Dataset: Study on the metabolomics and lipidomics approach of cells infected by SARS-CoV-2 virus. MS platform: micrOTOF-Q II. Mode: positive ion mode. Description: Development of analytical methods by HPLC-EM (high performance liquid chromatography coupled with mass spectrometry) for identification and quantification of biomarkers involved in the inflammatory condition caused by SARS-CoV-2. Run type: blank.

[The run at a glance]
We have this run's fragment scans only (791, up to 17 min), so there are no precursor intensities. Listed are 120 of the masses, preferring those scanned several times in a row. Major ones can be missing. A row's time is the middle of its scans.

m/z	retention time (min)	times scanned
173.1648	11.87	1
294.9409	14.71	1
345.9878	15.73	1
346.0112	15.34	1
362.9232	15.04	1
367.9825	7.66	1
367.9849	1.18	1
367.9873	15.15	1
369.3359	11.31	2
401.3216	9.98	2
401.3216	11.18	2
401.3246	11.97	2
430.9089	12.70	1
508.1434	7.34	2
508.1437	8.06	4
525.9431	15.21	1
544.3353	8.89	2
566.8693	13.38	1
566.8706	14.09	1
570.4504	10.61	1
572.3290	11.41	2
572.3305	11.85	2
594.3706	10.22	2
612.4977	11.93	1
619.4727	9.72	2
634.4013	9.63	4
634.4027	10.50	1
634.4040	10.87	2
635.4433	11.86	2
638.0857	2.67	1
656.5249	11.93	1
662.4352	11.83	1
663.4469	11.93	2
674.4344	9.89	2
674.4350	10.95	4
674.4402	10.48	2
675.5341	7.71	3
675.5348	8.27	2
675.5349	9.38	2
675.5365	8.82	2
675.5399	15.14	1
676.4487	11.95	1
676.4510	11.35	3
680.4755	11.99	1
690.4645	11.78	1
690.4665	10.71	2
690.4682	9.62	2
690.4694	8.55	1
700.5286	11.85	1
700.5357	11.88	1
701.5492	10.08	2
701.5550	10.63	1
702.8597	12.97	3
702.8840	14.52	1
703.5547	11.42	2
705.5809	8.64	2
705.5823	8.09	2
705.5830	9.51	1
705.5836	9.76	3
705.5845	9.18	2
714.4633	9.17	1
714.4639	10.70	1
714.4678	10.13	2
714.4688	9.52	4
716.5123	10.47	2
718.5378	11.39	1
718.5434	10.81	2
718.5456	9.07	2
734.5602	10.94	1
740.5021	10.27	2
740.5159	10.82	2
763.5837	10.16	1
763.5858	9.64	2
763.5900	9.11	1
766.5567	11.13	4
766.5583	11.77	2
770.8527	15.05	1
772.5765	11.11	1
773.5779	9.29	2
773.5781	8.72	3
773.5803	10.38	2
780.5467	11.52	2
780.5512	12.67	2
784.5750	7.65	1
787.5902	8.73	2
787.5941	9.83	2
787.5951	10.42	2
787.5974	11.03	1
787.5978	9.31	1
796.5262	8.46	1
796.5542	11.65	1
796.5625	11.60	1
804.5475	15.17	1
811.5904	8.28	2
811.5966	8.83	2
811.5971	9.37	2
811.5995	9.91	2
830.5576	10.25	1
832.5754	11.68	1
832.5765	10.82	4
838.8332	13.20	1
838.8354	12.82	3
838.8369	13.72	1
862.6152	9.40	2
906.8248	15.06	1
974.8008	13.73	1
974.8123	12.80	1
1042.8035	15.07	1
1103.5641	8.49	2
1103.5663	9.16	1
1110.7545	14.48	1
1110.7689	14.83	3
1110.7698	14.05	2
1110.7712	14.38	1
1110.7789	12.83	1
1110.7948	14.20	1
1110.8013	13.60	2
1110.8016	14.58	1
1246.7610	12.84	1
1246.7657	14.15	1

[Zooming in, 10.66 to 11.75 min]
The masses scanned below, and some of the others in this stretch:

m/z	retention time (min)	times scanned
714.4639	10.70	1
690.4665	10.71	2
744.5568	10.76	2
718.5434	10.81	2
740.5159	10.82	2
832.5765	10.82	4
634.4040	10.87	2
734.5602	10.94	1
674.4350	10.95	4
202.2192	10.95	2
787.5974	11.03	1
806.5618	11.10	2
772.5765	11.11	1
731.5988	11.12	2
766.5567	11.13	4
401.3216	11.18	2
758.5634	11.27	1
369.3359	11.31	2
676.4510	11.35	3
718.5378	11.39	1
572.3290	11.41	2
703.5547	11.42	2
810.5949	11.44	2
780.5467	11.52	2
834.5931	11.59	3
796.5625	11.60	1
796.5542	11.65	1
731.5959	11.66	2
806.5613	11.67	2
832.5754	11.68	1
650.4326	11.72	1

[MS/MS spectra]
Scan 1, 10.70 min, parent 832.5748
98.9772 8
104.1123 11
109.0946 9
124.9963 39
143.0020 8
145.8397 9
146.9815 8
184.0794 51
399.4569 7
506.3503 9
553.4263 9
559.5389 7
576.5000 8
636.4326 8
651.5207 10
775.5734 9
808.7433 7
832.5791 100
Composition C46H84NNaO8P+; not identified further. This ion alone may not settle the call.

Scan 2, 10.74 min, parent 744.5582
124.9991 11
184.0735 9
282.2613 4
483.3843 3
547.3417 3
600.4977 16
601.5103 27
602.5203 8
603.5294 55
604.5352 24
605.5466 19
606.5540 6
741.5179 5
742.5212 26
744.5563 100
Best ion formula, uncertain: C41H78NO10+. The call may need more than this one scan.
Structure candidates for C41H77NO10 [M+H]+, most likely first:
CCCCCCCCCCCCC(O)C(=O)NC(COC1OC(C(=O)O)C(O)C(O)C1O)C(O)CCCCCCCCCC1CC1CCCCCC 17%
something else 83%
Peak formulas, by exact mass:
744.5563 = precursor
605.5466 = C39H73O4+
603.5294 = C39H71O4+
602.5203 = C39H70O4+•
600.4977 = C38H66NO4+
547.3417 = C28H51O10+

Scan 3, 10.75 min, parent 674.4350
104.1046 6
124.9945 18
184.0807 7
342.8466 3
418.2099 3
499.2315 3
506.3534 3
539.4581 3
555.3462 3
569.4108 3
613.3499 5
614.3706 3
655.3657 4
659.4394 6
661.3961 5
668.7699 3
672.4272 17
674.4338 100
Best ion formula, uncertain: C35H65NO9P+. A better scan would help confirm this.

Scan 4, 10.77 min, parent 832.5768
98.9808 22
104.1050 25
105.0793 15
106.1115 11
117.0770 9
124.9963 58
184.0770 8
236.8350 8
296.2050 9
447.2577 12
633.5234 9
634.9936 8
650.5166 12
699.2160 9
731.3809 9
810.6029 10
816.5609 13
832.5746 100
Best ion formula, uncertain: C48H83NO8P+.

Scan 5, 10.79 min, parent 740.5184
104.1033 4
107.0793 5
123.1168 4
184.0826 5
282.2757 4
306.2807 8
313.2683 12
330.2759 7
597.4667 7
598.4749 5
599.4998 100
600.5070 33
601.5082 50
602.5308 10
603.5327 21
Level 3: PE 36:4 | C41H74NO8P | [M+H]+.
Peak formulas, by exact mass:
603.5327 = C39H71O4+
600.5070 = C35H71NO4P+
599.4998 = C39H67O4+
330.2759 = C22H36NO+
282.2757 = C18H36NO+
123.1168 = C9H15+

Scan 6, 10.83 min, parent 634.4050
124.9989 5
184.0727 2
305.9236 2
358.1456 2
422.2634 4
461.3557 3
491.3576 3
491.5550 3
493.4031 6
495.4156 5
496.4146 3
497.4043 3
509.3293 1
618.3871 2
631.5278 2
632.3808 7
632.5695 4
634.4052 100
Best ion formula, uncertain: C32H61NO9P+. A better scan would help confirm this.

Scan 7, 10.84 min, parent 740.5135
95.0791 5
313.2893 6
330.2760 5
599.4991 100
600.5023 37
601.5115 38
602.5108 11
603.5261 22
PE 36:4, C41H74NO8P, [M+H]+; phosphatidylethanolamine by its class-specific fragments. Sum composition; the individual chains are not resolved.
Peak formulas, by exact mass:
602.5108 = C38H68NO4+
601.5115 = C39H69O4+
599.4991 = C39H67O4+
330.2760 = C22H36NO+

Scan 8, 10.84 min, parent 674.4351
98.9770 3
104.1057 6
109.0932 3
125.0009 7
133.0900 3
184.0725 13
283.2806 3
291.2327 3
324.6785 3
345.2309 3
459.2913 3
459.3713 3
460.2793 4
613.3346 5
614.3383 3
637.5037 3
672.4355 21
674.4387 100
Best ion formula, uncertain: C35H65NO9P+.

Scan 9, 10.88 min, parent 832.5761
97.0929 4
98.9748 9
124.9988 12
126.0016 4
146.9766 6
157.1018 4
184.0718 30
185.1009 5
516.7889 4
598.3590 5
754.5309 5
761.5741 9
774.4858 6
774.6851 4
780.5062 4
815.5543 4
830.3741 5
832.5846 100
C48H83NO8P+; most likely C48H82NO8P as [M+H]+. No structure assigned.

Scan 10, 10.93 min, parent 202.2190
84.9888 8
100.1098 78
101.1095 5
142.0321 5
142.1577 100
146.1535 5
No formula scored well. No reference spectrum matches.

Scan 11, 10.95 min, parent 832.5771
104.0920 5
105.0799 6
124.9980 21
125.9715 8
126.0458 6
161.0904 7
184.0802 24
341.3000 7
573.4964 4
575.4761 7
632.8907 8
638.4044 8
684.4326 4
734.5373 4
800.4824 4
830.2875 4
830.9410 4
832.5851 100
Best ion formula, uncertain: C48H83NO8P+. A better scan would help confirm this.

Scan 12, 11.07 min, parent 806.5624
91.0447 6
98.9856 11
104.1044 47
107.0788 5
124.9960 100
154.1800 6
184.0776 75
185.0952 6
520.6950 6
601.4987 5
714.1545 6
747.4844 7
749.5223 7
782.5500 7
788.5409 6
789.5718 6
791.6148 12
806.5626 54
Composition C46H81NO8P+; not identified further.

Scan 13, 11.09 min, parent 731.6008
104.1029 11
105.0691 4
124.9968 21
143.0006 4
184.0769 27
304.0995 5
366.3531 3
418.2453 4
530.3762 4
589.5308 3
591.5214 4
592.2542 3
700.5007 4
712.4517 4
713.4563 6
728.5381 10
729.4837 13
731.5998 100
Best ion formula, uncertain: C41H84N2O6P+.

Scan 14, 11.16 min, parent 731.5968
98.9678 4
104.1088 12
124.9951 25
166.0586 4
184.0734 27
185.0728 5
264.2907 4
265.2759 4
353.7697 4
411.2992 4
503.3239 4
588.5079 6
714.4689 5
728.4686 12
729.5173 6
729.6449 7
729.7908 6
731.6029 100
[M+H]+ of SM 36:1;O2, C41H83N2O6P (rule-based lipid annotation). Only the total of carbons and double bonds is known.
Peak formulas, by exact mass:
731.6029 = precursor
588.5079 = C34H71NO4P+

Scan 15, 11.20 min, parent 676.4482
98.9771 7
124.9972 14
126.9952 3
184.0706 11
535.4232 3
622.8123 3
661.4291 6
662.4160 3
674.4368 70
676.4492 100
Best ion formula, uncertain: C35H67NO9P+.

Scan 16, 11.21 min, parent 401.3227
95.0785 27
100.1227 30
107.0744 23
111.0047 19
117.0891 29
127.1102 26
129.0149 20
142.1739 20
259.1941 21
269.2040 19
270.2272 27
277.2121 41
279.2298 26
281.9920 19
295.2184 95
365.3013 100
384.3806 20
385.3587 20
Precursor loses 2 H2O to 365.3013. No formula scored well. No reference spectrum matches.

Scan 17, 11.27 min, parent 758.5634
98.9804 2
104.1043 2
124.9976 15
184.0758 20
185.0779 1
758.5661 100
Probably PC 34:2, C42H80NO8P, as [M+H]+. A better scan would help confirm this.
Peak formulas, by exact mass:
758.5661 = precursor
184.0758 = C12H10NO+

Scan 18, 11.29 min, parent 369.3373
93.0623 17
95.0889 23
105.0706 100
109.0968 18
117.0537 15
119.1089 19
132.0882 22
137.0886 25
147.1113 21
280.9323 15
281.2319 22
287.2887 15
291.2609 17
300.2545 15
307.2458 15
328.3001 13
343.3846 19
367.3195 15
Low-mass fragments fit 147.1113 C6H15N2O2+, 117.0537 C5H9O3+. No formula scored well. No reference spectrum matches.

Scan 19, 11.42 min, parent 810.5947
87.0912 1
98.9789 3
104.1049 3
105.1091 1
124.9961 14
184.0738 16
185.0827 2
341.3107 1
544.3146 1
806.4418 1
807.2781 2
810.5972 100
[M+H]+ of PC 38:4, C46H84NO8P (rule-based lipid annotation). Sum composition; the individual chains are not resolved.
Peak formulas, by exact mass:
810.5972 = precursor
185.0827 = C12H11NO+•

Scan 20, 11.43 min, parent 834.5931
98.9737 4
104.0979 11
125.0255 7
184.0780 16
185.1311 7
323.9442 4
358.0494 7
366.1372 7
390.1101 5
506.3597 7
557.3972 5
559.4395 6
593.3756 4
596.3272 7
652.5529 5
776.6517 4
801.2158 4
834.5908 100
Best ion formula, uncertain: C48H85NO8P+.

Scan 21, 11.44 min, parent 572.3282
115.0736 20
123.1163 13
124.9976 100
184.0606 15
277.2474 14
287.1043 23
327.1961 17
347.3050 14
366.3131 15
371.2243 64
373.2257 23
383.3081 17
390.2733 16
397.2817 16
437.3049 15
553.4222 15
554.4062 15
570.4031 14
Best ion formula, uncertain: C29H51NO8P+. A better scan would help confirm this.

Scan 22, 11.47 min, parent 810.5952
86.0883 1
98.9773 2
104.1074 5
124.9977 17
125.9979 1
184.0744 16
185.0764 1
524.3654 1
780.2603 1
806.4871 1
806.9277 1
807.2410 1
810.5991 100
Composition C46H85NO8P+; not identified further. Likely class: Glycerophospholipids. A better scan would help confirm this.
Peak formulas, by exact mass:
810.5991 = precursor
524.3654 = C26H55NO7P+
104.1074 = C5H14NO+

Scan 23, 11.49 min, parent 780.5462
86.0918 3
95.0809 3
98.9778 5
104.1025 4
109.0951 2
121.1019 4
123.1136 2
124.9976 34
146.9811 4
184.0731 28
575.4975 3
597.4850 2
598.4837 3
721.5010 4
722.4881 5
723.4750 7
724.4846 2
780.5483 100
Composition C44H79NO8P+; not identified further.

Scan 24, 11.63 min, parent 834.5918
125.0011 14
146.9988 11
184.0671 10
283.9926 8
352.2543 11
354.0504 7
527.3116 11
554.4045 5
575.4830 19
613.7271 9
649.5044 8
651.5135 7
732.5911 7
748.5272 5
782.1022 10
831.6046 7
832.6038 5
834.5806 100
Best ion formula, uncertain: C48H85NO8P+.

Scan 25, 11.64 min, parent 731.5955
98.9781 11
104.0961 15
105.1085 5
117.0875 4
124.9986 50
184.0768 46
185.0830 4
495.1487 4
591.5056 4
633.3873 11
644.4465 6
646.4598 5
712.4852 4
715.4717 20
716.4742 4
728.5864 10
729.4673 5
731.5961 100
Best ion formula, uncertain: C41H84N2O6P+. A better scan would help confirm this.

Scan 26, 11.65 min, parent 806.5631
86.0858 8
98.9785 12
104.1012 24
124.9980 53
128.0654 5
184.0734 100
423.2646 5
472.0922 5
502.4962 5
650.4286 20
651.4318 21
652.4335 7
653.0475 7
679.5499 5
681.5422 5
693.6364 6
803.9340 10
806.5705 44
Fragments are those of a phosphatidylcholine. Mass fits PC 38:6, C46H80NO8P, as [M+H]+. Only the total of carbons and double bonds is known.
Peak formulas, by exact mass:
806.5705 = precursor
651.4318 = C37H64O7P+
650.4286 = C37H63O7P+•
502.4962 = C34H64NO+

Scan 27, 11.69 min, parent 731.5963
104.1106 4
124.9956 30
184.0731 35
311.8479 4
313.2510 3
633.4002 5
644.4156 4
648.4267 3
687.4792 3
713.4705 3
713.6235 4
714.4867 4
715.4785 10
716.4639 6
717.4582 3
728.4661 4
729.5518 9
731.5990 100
Level 3: SM 36:1;O2 | C41H83N2O6P | [M+H]+.
Peak formulas, by exact mass:
731.5990 = precursor
313.2510 = C22H33O+
184.0731 = C5H15NO4P+

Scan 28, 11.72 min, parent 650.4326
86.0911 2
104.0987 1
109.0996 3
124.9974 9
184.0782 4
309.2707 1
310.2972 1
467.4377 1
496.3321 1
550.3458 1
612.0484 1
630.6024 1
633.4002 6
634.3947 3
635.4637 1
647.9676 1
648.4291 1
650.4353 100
Best ion formula, uncertain: C33H65NO9P+. A better scan would help confirm this.

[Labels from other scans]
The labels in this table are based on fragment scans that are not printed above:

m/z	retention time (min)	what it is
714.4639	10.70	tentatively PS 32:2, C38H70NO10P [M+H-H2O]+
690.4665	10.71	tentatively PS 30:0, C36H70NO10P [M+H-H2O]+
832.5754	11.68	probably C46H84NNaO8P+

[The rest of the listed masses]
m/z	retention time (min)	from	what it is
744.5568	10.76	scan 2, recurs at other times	tentatively C41H78NO10+ (perhaps background, or a peak's tail)
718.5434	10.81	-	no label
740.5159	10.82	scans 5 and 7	PE 36:4, C41H74NO8P [M+H]+
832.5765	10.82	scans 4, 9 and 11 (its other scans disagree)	probably C48H82NO8P [M+H]+
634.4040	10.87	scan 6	tentatively C32H61NO9P+
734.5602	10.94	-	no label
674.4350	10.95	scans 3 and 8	tentatively C35H65NO9P+
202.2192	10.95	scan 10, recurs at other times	no label (perhaps background, or a peak's tail)
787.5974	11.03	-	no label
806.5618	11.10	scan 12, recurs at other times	probably C46H81NO8P+ (perhaps background, or a peak's tail)
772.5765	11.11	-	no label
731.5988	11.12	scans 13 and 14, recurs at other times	SM 36:1;O2, C41H83N2O6P [M+H]+ (perhaps background, or a peak's tail)
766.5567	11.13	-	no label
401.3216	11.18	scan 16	no label
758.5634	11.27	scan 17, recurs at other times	likely PC 34:2, C42H80NO8P [M+H]+ (perhaps background, or a peak's tail)
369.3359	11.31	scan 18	no label
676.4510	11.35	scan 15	tentatively C35H67NO9P+
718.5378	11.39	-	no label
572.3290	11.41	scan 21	tentatively C29H51NO8P+
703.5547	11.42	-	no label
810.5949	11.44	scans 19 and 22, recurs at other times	PC 38:4, C46H84NO8P [M+H]+ (perhaps background, or a peak's tail)
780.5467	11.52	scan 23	probably C44H79NO8P+
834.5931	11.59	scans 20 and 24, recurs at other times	tentatively C48H85NO8P+ (perhaps background, or a peak's tail)
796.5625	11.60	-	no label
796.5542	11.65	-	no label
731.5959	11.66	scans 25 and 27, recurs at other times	SM 36:1;O2, C41H83N2O6P [M+H]+ (perhaps background, or a peak's tail)
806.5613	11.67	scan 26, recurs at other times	PC 38:6, C46H80NO8P [M+H]+ (perhaps background, or a peak's tail)
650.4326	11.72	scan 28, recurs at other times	tentatively C33H65NO9P+ (perhaps background, or a peak's tail)